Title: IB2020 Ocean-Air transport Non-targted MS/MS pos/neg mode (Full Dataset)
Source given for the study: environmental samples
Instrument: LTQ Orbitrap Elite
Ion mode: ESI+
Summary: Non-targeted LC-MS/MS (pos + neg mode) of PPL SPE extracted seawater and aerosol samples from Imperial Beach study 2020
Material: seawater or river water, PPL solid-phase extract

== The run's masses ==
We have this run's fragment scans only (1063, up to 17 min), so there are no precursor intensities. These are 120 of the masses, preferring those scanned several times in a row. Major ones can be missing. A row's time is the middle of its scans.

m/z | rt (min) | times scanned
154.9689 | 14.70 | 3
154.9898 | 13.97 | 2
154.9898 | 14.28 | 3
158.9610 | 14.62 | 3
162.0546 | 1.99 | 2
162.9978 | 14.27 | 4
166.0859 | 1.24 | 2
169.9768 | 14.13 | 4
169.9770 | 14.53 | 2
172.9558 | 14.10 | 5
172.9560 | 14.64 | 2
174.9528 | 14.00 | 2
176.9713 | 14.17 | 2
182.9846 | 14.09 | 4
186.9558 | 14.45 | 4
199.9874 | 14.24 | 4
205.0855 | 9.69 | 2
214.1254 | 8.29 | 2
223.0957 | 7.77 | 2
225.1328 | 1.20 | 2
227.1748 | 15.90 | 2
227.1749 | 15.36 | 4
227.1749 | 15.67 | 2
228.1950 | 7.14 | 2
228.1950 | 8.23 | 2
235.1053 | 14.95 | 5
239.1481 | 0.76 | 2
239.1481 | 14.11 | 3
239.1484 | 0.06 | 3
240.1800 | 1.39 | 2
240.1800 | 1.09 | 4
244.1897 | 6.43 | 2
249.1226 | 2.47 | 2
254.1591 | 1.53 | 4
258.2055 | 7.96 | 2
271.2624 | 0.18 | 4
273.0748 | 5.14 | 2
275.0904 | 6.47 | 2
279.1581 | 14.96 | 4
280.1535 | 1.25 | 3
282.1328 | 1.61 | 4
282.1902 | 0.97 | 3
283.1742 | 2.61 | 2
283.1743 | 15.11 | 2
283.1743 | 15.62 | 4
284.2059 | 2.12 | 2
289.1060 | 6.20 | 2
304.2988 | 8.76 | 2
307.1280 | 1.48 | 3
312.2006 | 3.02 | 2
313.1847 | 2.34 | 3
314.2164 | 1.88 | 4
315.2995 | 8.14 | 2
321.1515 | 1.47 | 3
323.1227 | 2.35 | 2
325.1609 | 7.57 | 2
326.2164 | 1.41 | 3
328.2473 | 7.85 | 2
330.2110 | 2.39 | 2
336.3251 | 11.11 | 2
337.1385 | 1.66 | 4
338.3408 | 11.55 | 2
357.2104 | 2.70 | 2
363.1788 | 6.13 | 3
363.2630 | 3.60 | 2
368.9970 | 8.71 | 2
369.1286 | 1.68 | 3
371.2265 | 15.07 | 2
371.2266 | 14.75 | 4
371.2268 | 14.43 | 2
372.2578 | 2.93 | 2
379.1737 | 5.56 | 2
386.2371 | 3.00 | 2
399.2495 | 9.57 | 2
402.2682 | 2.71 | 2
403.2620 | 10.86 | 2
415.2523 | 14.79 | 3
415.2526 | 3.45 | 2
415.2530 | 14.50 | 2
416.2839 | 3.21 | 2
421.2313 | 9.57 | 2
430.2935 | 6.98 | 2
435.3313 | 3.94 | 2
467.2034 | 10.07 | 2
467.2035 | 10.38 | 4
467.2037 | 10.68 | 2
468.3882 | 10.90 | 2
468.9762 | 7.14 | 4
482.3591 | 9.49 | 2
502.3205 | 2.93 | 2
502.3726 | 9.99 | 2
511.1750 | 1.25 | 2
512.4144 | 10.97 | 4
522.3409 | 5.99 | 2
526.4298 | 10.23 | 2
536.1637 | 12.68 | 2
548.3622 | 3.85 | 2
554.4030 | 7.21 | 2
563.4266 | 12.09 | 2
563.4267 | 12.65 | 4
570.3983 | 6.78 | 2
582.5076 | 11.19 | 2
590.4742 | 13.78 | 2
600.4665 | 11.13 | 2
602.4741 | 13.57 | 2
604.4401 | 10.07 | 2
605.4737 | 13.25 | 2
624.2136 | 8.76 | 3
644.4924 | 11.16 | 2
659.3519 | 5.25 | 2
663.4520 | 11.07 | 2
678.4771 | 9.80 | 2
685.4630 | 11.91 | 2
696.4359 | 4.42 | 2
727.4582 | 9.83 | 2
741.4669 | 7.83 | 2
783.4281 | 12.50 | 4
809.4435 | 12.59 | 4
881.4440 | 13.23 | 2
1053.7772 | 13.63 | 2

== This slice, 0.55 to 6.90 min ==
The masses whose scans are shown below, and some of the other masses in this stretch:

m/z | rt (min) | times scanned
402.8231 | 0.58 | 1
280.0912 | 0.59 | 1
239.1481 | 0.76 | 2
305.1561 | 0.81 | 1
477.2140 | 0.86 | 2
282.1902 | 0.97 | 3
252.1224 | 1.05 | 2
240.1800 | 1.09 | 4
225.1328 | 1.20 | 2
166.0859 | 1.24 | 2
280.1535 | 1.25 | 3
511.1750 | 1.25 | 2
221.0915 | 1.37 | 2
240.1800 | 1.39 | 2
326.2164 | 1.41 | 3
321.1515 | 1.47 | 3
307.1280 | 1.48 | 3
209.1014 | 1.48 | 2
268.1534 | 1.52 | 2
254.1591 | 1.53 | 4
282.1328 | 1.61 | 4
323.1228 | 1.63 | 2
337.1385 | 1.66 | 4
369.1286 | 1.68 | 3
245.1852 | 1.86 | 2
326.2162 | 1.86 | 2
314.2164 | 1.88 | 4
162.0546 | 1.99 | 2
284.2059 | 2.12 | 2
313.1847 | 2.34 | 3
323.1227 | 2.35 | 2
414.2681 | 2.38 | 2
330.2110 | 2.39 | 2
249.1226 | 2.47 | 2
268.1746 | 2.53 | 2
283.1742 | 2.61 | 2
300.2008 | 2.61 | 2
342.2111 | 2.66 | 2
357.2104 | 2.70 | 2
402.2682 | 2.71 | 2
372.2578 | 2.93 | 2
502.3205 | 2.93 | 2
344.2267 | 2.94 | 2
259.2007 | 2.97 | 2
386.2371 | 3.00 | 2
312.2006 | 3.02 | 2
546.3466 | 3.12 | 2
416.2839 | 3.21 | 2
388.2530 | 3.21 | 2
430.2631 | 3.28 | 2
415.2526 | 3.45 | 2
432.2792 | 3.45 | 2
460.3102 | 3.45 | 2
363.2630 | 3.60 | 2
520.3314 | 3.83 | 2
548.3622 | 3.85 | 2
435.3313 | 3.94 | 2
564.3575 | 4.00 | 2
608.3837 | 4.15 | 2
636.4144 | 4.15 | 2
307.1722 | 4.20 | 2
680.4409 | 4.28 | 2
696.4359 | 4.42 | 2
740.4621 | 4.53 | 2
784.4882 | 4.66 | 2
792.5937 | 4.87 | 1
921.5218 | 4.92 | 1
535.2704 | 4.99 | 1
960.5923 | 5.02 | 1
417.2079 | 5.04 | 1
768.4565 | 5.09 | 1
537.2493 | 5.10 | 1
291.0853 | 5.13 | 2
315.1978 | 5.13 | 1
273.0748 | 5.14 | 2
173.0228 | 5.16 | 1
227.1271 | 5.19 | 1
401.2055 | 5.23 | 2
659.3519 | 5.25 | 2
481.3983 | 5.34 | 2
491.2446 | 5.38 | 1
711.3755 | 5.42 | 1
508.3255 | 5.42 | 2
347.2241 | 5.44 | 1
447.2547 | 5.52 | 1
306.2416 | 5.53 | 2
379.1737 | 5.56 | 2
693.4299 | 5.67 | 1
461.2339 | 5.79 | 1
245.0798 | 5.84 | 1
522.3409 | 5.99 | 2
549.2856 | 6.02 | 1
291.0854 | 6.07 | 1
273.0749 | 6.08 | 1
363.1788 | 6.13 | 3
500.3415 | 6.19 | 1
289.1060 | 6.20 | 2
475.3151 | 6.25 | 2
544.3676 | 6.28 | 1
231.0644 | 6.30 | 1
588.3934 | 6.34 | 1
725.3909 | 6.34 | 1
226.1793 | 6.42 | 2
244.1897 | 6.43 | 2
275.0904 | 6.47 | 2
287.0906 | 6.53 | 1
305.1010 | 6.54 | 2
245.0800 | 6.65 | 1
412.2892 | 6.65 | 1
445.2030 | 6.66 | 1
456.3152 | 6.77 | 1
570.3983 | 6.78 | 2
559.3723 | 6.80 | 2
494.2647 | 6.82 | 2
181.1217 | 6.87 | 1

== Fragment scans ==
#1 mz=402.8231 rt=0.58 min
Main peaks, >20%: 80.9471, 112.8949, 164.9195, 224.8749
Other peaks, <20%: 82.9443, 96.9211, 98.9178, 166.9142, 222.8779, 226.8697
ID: Likely inorganic or metal-containing ion. (p = 0.65)

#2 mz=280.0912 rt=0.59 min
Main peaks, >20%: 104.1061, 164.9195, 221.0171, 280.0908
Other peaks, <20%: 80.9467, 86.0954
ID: [M+Na]+ of C8H20NO6P, probably Glycero-3-phosphocholine, C[N+](C)(C)CCOP(=O)([O-])OCC(O)CO. (p = 0.83).
Fragment ions: 280.0908 C8H20NNaO6P+ (precursor); 221.0171 C5H11NaO6P+ (*CCOP(=O)([O-])OCC(O)CO); 104.1061 C5H14NO+ choline; 86.0954 C5H12N+
Chance of each structure for C8H20NO6P [M+Na]+: Glycero-3-phosphocholine, C[N+](C)(C)CCOP(=O)([O-])OCC(O)CO: 83%; beta-glycerylphosphocholine, C[N+](C)(C)CCOP(=O)([O-])OC(CO)CO: 3%; not listed: 14%

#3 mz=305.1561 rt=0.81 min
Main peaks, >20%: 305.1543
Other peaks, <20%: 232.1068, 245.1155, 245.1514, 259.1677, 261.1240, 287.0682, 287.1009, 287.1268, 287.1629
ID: Ion formula C12H26NaO7+; adduct and structure open. Another ion of the same compound would help confirm this.

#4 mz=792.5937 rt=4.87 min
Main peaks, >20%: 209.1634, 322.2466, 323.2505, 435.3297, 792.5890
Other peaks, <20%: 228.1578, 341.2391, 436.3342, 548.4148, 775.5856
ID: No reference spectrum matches. No confident formula.

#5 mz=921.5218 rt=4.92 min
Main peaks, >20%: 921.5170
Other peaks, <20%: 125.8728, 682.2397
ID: Tentative composition C40H82NaO21+. A better scan would help confirm this.

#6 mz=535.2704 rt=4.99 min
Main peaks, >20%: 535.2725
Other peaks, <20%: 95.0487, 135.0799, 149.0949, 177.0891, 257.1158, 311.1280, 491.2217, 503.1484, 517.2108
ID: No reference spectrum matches. No confident formula. Fragments with one fitting formula: 149.0949 C10H13O+, 135.0799 C9H11O+, 95.0487 C6H7O+.

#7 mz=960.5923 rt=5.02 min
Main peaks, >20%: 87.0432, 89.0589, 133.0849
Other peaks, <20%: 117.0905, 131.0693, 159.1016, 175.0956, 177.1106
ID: [M+NH4]+ of C42H86O22, probably OCCOCCOCCOCCOCCOCCOCCOCCOCCOCCOCCOCCOCCOCCOCCOCCOCCOCCOCCOCCOCCO. (p = 0.77).
Fragment ions: 177.1106 C8H17O4+ (*CCOCCOCCOCCO); 175.0956 C8H15O4+; 133.0849 C6H13O3+ (*CCOCCOCCO); 131.0693 C6H11O3+; 89.0589 C4H9O2+ (*CCOCCO); 87.0432 C4H7O2+
Chance of each structure for C42H86O22 [M+NH4]+: OCCOCCOCCOCCOCCOCCOCCOCCOCCOCCOCCOCCOCCOCCOCCOCCOCCOCCOCCOCCOCCO: 77%; not listed: 23%

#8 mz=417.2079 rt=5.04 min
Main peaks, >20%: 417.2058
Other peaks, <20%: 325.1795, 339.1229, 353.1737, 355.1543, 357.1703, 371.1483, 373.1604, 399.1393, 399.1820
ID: Ion formula C18H34NaO9+; adduct and structure open. Another ion of the same compound would help confirm this.

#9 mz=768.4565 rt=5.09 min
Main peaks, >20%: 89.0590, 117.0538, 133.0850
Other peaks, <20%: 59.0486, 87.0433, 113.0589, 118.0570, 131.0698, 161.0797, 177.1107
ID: Tentatively COC(=O)COCCOCCOCCOCCOCCOCCOCCOCCOCCOCCOCCOCCOCCOCCOCCO (C33H66O18, [M+NH4]+). (p = 0.52).
Fragment ions: 177.1107 C8H17O4+; 161.0797 C7H13O4+; 133.0850 C6H13O3+; 117.0538 C5H9O3+; 89.0590 C4H9O2+; 87.0433 C4H7O2+; 59.0486 C3H7O+
Chance of each structure for C33H66O18 [M+NH4]+: COC(=O)COCCOCCOCCOCCOCCOCCOCCOCCOCCOCCOCCOCCOCCOCCOCCO: 52%; O=C(O)CCOCCOCCOCCOCCOCCOCCOCCOCCOCCOCCOCCOCCOCCOCCOCCO: 9%; not listed: 39%

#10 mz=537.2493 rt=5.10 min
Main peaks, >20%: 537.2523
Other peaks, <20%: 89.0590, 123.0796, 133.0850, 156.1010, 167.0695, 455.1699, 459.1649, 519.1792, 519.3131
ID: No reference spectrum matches. No confident formula. Fragments with one fitting formula: 167.0695 C9H11O3+, 156.1010 C8H14NO2+, 133.0850 C6H13O3+, 123.0796 C8H11O+, 89.0590 C4H9O2+. Often a marker: 133.0850 (polyethylene glycol unit), 89.0590 (polyethylene glycol unit); isomers are possible.

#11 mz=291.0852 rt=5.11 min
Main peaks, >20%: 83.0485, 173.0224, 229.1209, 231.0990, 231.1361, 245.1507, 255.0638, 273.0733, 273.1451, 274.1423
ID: C15H15O6+; most likely C15H14O6 as [M+H]+. No structure assigned.

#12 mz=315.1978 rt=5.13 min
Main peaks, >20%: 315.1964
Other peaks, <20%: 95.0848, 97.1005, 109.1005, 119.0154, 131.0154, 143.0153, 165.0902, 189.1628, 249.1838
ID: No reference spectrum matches. Formula candidates: C17H31O3S+, score 0.65. If C17H31O3S+: assigned product ions: 249.1838 C16H25O2+, 189.1628 C14H21+, 165.0902 C10H13O2+, 143.0153 C6H7O2S+, 131.0154 C5H7O2S+, 119.0154 C4H7O2S+, 109.1005 C8H13+, 97.1005 C7H13+, 95.0848 C7H11+.

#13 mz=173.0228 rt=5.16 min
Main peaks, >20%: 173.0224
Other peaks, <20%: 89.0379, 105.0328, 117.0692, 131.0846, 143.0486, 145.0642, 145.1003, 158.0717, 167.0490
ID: Tentative composition C10H5O3+.

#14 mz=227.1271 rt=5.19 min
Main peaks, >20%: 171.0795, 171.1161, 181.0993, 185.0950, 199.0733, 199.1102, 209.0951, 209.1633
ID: Ion formula C12H19O4+; adduct and structure open. A better scan would help confirm this.

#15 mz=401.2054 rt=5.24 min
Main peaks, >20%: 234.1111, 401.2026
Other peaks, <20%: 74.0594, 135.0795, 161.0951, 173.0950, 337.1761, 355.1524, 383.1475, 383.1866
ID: C22H29N2O5+; most likely C22H28N2O5 as [M+H]+. No structure assigned. A better scan would help confirm this. (p = 0.82).
Fragment ions: 401.2026 C22H29N2O5+ (precursor); 234.1111 C13H16NO3+; 173.0950 C12H13O+; 161.0951 C11H13O+; 135.0795 C9H11O+; 74.0594 C3H8NO+
Chance of each structure for C22H28N2O5 [M+H]+: CC(Cc1ccc(OCC2CNC(=O)O2)cc1)NCC(O)COc1ccccc1 (in silico): 16%; not listed: 84%

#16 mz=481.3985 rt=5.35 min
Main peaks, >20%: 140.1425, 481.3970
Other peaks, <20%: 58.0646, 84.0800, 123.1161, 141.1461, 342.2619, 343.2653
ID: C28H53N2O4+; most likely C28H52N2O4 as [M+H]+. No structure assigned. (p = 0.99).
Fragment ions: 481.3970 C28H53N2O4+ (precursor); 342.2619 C19H36NO4+; 140.1425 C9H18N+; 123.1161 C9H15+; 58.0646 C3H8N+

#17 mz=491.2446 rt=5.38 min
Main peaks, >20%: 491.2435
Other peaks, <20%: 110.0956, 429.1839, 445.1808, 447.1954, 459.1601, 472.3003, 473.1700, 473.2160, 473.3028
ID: Ion formula C21H40NaO11+; adduct and structure open. Another ion of the same compound would help confirm this.

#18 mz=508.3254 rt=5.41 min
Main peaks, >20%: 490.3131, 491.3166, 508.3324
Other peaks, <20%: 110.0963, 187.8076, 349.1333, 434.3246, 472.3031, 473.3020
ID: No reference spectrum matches. No confident formula. Neutral losses: H2O to 490.3131, 2 H2O to 472.3031, C2H2O3 to 434.3246.

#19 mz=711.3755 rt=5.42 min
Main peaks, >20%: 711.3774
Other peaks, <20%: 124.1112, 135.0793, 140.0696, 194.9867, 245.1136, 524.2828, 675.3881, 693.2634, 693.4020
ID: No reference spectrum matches. No confident formula. Fragments with one fitting formula: 140.0696 C7H10NO2+, 135.0793 C9H11O+, 124.1112 C8H14N+.

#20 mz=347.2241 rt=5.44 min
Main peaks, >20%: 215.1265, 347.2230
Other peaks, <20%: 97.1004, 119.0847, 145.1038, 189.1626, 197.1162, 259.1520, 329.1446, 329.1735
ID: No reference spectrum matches. No confident formula. Fragments with one fitting formula: 119.0847 C9H11+, 97.1004 C7H13+.

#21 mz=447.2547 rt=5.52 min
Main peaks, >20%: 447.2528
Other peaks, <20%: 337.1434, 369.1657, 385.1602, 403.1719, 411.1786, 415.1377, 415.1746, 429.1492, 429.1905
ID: Ion formula C20H40NaO9+; adduct and structure open. Another ion of the same compound would help confirm this.

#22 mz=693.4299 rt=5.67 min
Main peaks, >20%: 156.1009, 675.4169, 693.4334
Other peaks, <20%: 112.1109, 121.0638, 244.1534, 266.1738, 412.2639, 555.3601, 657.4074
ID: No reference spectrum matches. No confident formula. Neutral losses: H2O to 675.4169. Fragments with one fitting formula: 156.1009 C8H14NO2+, 112.1109 C7H14N+.

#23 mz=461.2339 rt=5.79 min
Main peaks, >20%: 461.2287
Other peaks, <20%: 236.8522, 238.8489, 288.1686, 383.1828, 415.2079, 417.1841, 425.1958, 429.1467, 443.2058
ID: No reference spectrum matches. No confident formula.

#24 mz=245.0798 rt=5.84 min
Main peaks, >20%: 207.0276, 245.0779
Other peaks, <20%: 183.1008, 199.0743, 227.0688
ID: Tentative composition C14H13O4+.

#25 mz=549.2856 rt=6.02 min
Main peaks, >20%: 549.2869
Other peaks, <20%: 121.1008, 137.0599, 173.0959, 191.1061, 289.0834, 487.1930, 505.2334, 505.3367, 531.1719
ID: C24H46NaO12+; most likely C24H46O12 as [M+Na]+. No structure assigned. Another ion of the same compound would help confirm this. (p = 0.82).
Fragment ions: 549.2869 C24H46NaO12+ (precursor); 191.1061 C12H15O2+; 173.0959 C12H13O+; 121.1008 C9H13+

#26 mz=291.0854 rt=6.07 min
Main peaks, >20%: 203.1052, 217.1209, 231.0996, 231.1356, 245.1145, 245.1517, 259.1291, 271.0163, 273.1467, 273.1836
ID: Tentative composition C15H15O6+. Another ion of the same compound would help confirm this.

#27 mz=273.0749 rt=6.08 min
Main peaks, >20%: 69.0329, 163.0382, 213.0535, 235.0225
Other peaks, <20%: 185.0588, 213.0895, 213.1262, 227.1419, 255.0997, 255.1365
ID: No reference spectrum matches. No confident formula. Neutral losses: C2H4O2 to 213.0535. Fragments with one fitting formula: 69.0329 C4H5O+.

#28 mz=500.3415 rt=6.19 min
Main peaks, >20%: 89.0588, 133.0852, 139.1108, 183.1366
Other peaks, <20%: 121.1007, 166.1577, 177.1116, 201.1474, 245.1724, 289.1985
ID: C23H50NO10+; most likely C23H46O10 as [M+NH4]+. No structure assigned. (p = 0.94).
Fragment ions: 245.1724 C13H25O4+; 201.1474 C11H21O3+; 183.1366 C11H19O2+; 177.1116 C8H17O4+; 166.1577 C11H20N+; 139.1108 C9H15O+; 133.0852 C6H13O3+; 121.1007 C9H13+; 89.0588 C4H9O2+

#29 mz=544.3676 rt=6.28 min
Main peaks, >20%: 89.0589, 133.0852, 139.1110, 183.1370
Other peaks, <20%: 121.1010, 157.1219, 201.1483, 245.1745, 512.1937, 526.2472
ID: C25H54NO11+; most likely C25H50O11 as [M+NH4]+. No structure assigned. (p = 0.94).
Fragment ions: 183.1370 C11H19O2+; 157.1219 C9H17O2+; 139.1110 C9H15O+; 133.0852 C6H13O3+; 121.1010 C9H13+; 89.0589 C4H9O2+

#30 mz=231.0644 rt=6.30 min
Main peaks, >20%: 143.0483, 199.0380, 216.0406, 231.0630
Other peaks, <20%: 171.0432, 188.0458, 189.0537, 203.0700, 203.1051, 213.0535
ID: Ion formula C13H11O4+; adduct and structure open. (p = 1.00).
Fragment ions: 231.0630 C13H11O4+ (precursor); 216.0406 C12H8O4+•; 213.0535 C13H9O3+; 199.0380 C12H7O3+; 189.0537 C11H9O3+; 188.0458 C11H8O3+•; 171.0432 C11H7O2+; 143.0483 C10H7O+

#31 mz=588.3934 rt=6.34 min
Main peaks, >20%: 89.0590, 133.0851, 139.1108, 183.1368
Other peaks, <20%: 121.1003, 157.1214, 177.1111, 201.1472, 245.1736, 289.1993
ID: C27H58NO12+; most likely C27H54O12 as [M+NH4]+. No structure assigned. (p = 0.99).
Fragment ions: 289.1993 C15H29O5+; 245.1736 C13H25O4+; 201.1472 C11H21O3+; 183.1368 C11H19O2+; 177.1111 C8H17O4+; 157.1214 C9H17O2+; 139.1108 C9H15O+; 133.0851 C6H13O3+; 121.1003 C9H13+; 89.0590 C4H9O2+

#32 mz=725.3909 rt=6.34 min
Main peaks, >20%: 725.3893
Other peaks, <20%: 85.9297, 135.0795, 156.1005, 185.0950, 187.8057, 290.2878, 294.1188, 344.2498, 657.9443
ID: Ion formula C32H62NaO16+; adduct and structure open. Another ion of the same compound would help confirm this.

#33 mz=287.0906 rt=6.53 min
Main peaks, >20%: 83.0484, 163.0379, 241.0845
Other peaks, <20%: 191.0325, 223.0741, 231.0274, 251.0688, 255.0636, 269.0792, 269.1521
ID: C16H15O5+; most likely C16H14O5 as [M+H]+. No structure assigned. (p = 0.75).
Fragment ions: 269.0792 C16H13O4+; 255.0636 C15H11O4+; 251.0688 C16H11O3+; 241.0845 C15H13O3+; 231.0274 C12H7O5+; 223.0741 C15H11O2+; 163.0379 C9H7O3+; 83.0484 C5H7O+

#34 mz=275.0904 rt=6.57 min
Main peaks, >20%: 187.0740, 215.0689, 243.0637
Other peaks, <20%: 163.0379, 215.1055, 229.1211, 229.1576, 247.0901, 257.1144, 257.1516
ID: Ion formula C15H15O5+; adduct and structure open. (p = 1.00).
Fragment ions: 243.0637 C14H11O4+; 215.0689 C13H11O3+; 187.0740 C12H11O2+; 163.0379 C9H7O3+

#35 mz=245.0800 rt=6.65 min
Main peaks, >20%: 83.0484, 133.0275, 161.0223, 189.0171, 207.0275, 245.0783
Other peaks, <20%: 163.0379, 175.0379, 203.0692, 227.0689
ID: C14H13O4+; most likely C14H12O4 as [M+H]+. No structure assigned. (p = 0.99).
Fragment ions: 245.0783 C14H13O4+ (precursor); 203.0692 C12H11O3+; 161.0223 C9H5O3+; 133.0275 C8H5O2+; 83.0484 C5H7O+
Chance of each structure for C14H12O4 [M+H]+: CC1(C)CC(=O)c2c(ccc3ccc(=O)oc23)O1 (in silico): 12%; Graveolone, CC1(C)CC(=O)c2cc3ccc(=O)oc3cc2O1: 6%; 2,2-dimethyl-3H-pyrano[2,3-f]chromene-4,8-dione, CC1(C)CC(=O)c2ccc3oc(=O)ccc3c2O1: 4%; not listed: 78%

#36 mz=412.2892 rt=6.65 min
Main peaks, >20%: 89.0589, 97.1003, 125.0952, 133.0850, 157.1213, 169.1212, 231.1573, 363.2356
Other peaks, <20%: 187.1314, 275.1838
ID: C19H42NO8+; most likely C19H38O8 as [M+NH4]+. No structure assigned. (p = 0.99).
Fragment ions: 363.2356 C18H35O7+; 187.1314 C10H19O3+; 169.1212 C10H17O2+; 157.1213 C9H17O2+; 133.0850 C6H13O3+; 125.0952 C8H13O+; 97.1003 C7H13+; 89.0589 C4H9O2+

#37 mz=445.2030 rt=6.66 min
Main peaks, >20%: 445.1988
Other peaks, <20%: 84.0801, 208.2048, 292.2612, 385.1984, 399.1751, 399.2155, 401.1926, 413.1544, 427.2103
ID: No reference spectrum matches. No confident formula. Fragments with one fitting formula: 84.0801 C5H10N+. Often a marker: 84.0801 (lysine or pipecolate immonium); isomers are possible.

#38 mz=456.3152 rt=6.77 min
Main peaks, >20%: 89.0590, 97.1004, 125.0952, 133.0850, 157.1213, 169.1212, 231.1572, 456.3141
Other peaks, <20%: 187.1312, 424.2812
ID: C21H46NO9+; most likely C21H42O9 as [M+NH4]+. No structure assigned. (p = 0.98).
Fragment ions: 456.3141 C21H46NO9+ (precursor); 231.1572 C12H23O4+; 187.1312 C10H19O3+; 169.1212 C10H17O2+; 157.1213 C9H17O2+; 133.0850 C6H13O3+; 125.0952 C8H13O+; 97.1004 C7H13+; 89.0590 C4H9O2+

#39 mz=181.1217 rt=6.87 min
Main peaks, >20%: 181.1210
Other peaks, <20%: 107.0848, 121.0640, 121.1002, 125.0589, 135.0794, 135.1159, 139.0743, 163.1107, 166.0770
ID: Ion formula C11H17O2+; adduct and structure open. (p = 1.00).
Fragment ions: 181.1210 C11H17O2+ (precursor); 163.1107 C11H15O+; 139.0743 C8H11O2+; 135.1159 C10H15+; 135.0794 C9H11O+; 125.0589 C7H9O2+; 121.1002 C9H13+; 121.0640 C8H9O+; 107.0848 C8H11+
Chance of each structure for C11H16O2 [M+H]+: Dihydroactinidiolide, CC1(C)CCCC2(C)OC(=O)C=C12: 27%; 4,4-dimethyl-2-(2-oxopropyl)cyclohex-2-en-1-one, CC(=O)CC1=CC(C)(C)CCC1=O: 3%; not listed: 70%

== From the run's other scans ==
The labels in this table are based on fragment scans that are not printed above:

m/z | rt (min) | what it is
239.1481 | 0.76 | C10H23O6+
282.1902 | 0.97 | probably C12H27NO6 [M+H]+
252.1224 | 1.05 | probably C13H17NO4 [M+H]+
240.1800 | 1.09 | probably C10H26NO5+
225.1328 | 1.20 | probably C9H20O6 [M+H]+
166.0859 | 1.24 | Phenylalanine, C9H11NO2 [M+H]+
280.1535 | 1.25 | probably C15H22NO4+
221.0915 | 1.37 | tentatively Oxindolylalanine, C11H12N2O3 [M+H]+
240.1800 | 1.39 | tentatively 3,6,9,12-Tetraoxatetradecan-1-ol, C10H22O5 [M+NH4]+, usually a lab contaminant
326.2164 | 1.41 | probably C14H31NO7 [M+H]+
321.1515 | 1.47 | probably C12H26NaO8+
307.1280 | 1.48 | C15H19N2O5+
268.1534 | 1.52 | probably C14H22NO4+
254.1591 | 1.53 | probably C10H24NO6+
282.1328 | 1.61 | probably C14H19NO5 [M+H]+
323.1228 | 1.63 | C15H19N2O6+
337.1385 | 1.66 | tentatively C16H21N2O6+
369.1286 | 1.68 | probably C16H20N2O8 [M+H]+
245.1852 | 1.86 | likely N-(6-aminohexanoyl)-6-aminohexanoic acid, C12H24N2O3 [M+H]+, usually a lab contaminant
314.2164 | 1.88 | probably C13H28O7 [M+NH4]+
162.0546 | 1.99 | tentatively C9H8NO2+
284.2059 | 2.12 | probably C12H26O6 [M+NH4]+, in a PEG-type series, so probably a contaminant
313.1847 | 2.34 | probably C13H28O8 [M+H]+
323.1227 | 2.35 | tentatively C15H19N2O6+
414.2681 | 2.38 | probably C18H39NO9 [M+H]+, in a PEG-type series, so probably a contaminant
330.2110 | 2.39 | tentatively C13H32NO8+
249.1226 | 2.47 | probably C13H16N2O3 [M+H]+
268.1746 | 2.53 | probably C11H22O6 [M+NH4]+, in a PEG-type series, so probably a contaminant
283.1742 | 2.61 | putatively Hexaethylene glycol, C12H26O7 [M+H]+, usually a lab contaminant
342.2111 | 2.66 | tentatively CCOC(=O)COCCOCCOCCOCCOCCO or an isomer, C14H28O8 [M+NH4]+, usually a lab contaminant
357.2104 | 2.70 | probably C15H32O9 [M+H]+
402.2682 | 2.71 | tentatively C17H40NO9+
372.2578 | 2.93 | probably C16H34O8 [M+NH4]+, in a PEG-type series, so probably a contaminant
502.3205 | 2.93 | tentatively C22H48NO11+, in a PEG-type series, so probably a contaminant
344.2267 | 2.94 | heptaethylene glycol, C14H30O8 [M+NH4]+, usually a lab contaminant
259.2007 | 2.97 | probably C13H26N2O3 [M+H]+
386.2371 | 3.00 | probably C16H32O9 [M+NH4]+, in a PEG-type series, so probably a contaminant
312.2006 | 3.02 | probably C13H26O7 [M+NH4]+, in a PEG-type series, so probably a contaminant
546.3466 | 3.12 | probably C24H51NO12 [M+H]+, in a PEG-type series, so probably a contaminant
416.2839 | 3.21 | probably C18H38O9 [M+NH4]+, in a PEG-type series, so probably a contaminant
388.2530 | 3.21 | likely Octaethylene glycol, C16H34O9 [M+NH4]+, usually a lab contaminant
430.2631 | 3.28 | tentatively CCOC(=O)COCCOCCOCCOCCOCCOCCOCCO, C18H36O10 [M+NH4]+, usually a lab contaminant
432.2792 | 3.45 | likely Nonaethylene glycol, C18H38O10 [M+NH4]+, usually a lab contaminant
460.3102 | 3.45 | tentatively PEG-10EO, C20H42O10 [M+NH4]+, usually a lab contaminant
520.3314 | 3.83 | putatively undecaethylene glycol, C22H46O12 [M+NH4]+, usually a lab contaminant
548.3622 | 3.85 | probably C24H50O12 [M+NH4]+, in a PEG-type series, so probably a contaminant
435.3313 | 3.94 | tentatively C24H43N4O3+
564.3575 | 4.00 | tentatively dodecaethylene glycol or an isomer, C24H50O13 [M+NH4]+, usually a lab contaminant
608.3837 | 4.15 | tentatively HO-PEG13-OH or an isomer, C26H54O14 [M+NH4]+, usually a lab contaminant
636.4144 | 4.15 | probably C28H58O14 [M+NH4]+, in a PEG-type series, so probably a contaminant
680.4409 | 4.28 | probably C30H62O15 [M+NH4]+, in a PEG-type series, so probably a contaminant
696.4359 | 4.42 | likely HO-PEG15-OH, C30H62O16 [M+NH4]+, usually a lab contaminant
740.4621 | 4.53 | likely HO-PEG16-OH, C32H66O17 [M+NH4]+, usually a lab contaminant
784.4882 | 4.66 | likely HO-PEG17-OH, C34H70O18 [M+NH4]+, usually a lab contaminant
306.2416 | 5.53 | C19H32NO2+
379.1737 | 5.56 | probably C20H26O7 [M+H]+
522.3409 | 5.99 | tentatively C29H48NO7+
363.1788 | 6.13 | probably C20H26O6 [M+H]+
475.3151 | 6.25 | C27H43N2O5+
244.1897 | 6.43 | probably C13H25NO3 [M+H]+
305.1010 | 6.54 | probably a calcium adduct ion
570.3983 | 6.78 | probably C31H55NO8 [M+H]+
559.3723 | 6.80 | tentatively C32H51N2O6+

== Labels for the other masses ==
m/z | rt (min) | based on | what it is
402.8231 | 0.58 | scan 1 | probably an inorganic or metal-containing ion
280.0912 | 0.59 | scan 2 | likely Glycero-3-phosphocholine, C8H20NO6P [M+Na]+
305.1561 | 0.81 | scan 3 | probably C12H26NaO7+
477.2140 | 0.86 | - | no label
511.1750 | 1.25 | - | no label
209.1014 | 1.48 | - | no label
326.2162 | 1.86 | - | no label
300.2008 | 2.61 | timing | probably [M+NH4]+ of the molecule that gives 283.1742 (putatively Hexaethylene glycol), usually a lab contaminant
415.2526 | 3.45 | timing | probably [M+H]+ of the molecule that gives 432.2792 (likely Nonaethylene glycol), usually a lab contaminant
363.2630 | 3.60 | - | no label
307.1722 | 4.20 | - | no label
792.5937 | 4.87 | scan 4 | no label
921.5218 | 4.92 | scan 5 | tentatively C40H82NaO21+, in a PEG-type series, so probably a contaminant
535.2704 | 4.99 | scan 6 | no label
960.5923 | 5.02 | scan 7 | likely OCCOCCOCCOCCOCCOCCOCCOCCOCCOCCOCCOCCOCCOCCOCCOCCOCCOCCOCCOCCOCCO, C42H86O22 [M+NH4]+, usually a lab contaminant
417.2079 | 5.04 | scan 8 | probably C18H34NaO9+
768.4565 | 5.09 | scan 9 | tentatively COC(=O)COCCOCCOCCOCCOCCOCCOCCOCCOCCOCCOCCOCCOCCOCCOCCO, C33H66O18 [M+NH4]+, usually a lab contaminant
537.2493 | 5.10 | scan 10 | no label
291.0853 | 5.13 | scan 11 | probably C15H14O6 [M+H]+
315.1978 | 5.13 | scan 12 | no label
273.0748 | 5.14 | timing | probably [M+H-H2O]+ of the molecule that gives 291.0853 (C15H14O6)
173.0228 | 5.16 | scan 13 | tentatively C10H5O3+
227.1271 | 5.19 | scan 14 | probably C12H19O4+
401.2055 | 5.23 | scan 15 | probably C22H28N2O5 [M+H]+
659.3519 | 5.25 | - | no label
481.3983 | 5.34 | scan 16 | probably C28H52N2O4 [M+H]+
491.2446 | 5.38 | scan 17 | probably C21H40NaO11+
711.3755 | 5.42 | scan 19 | no label
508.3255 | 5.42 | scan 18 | no label
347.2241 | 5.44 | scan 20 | no label
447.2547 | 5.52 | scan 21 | probably C20H40NaO9+
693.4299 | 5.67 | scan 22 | no label
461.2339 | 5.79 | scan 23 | no label
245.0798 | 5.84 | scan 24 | tentatively C14H13O4+
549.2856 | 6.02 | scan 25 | probably C24H46O12 [M+Na]+
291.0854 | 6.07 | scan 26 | tentatively C15H15O6+
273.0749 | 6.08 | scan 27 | no label
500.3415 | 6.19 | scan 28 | probably C23H46O10 [M+NH4]+
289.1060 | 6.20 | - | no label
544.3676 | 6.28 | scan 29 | probably C25H50O11 [M+NH4]+
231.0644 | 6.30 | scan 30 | C13H11O4+
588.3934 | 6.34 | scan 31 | probably C27H54O12 [M+NH4]+
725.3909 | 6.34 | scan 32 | probably C32H62NaO16+
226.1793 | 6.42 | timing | probably [M+H-H2O]+ of the molecule that gives 244.1897 (C13H25NO3)
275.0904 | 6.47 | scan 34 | C15H15O5+
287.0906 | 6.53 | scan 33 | probably C16H14O5 [M+H]+
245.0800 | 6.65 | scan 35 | probably C14H12O4 [M+H]+
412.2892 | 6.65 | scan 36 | probably C19H38O8 [M+NH4]+
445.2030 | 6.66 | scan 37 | no label
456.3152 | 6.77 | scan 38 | probably C21H42O9 [M+NH4]+
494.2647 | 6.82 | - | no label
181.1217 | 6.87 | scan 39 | C11H17O2+

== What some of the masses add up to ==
- At 2.61 min, 2 masses probably come from one molecule, putatively Hexaethylene glycol (C12H26O7), usually a lab contaminant: 283.1742 [M+H]+ and 300.2008 [M+NH4]+.
- At 3.45 min, 2 masses probably come from one molecule, likely Nonaethylene glycol (C18H38O10), usually a lab contaminant: 432.2792 [M+NH4]+ and 415.2526 [M+H]+.
- At 5.13 min, 2 masses probably come from one molecule, C15H14O6: 291.0853 [M+H]+ and 273.0748 [M+H-H2O]+.
- At 6.43 min, 2 masses probably come from one molecule, C13H25NO3: 244.1897 [M+H]+ and 226.1793 [M+H-H2O]+.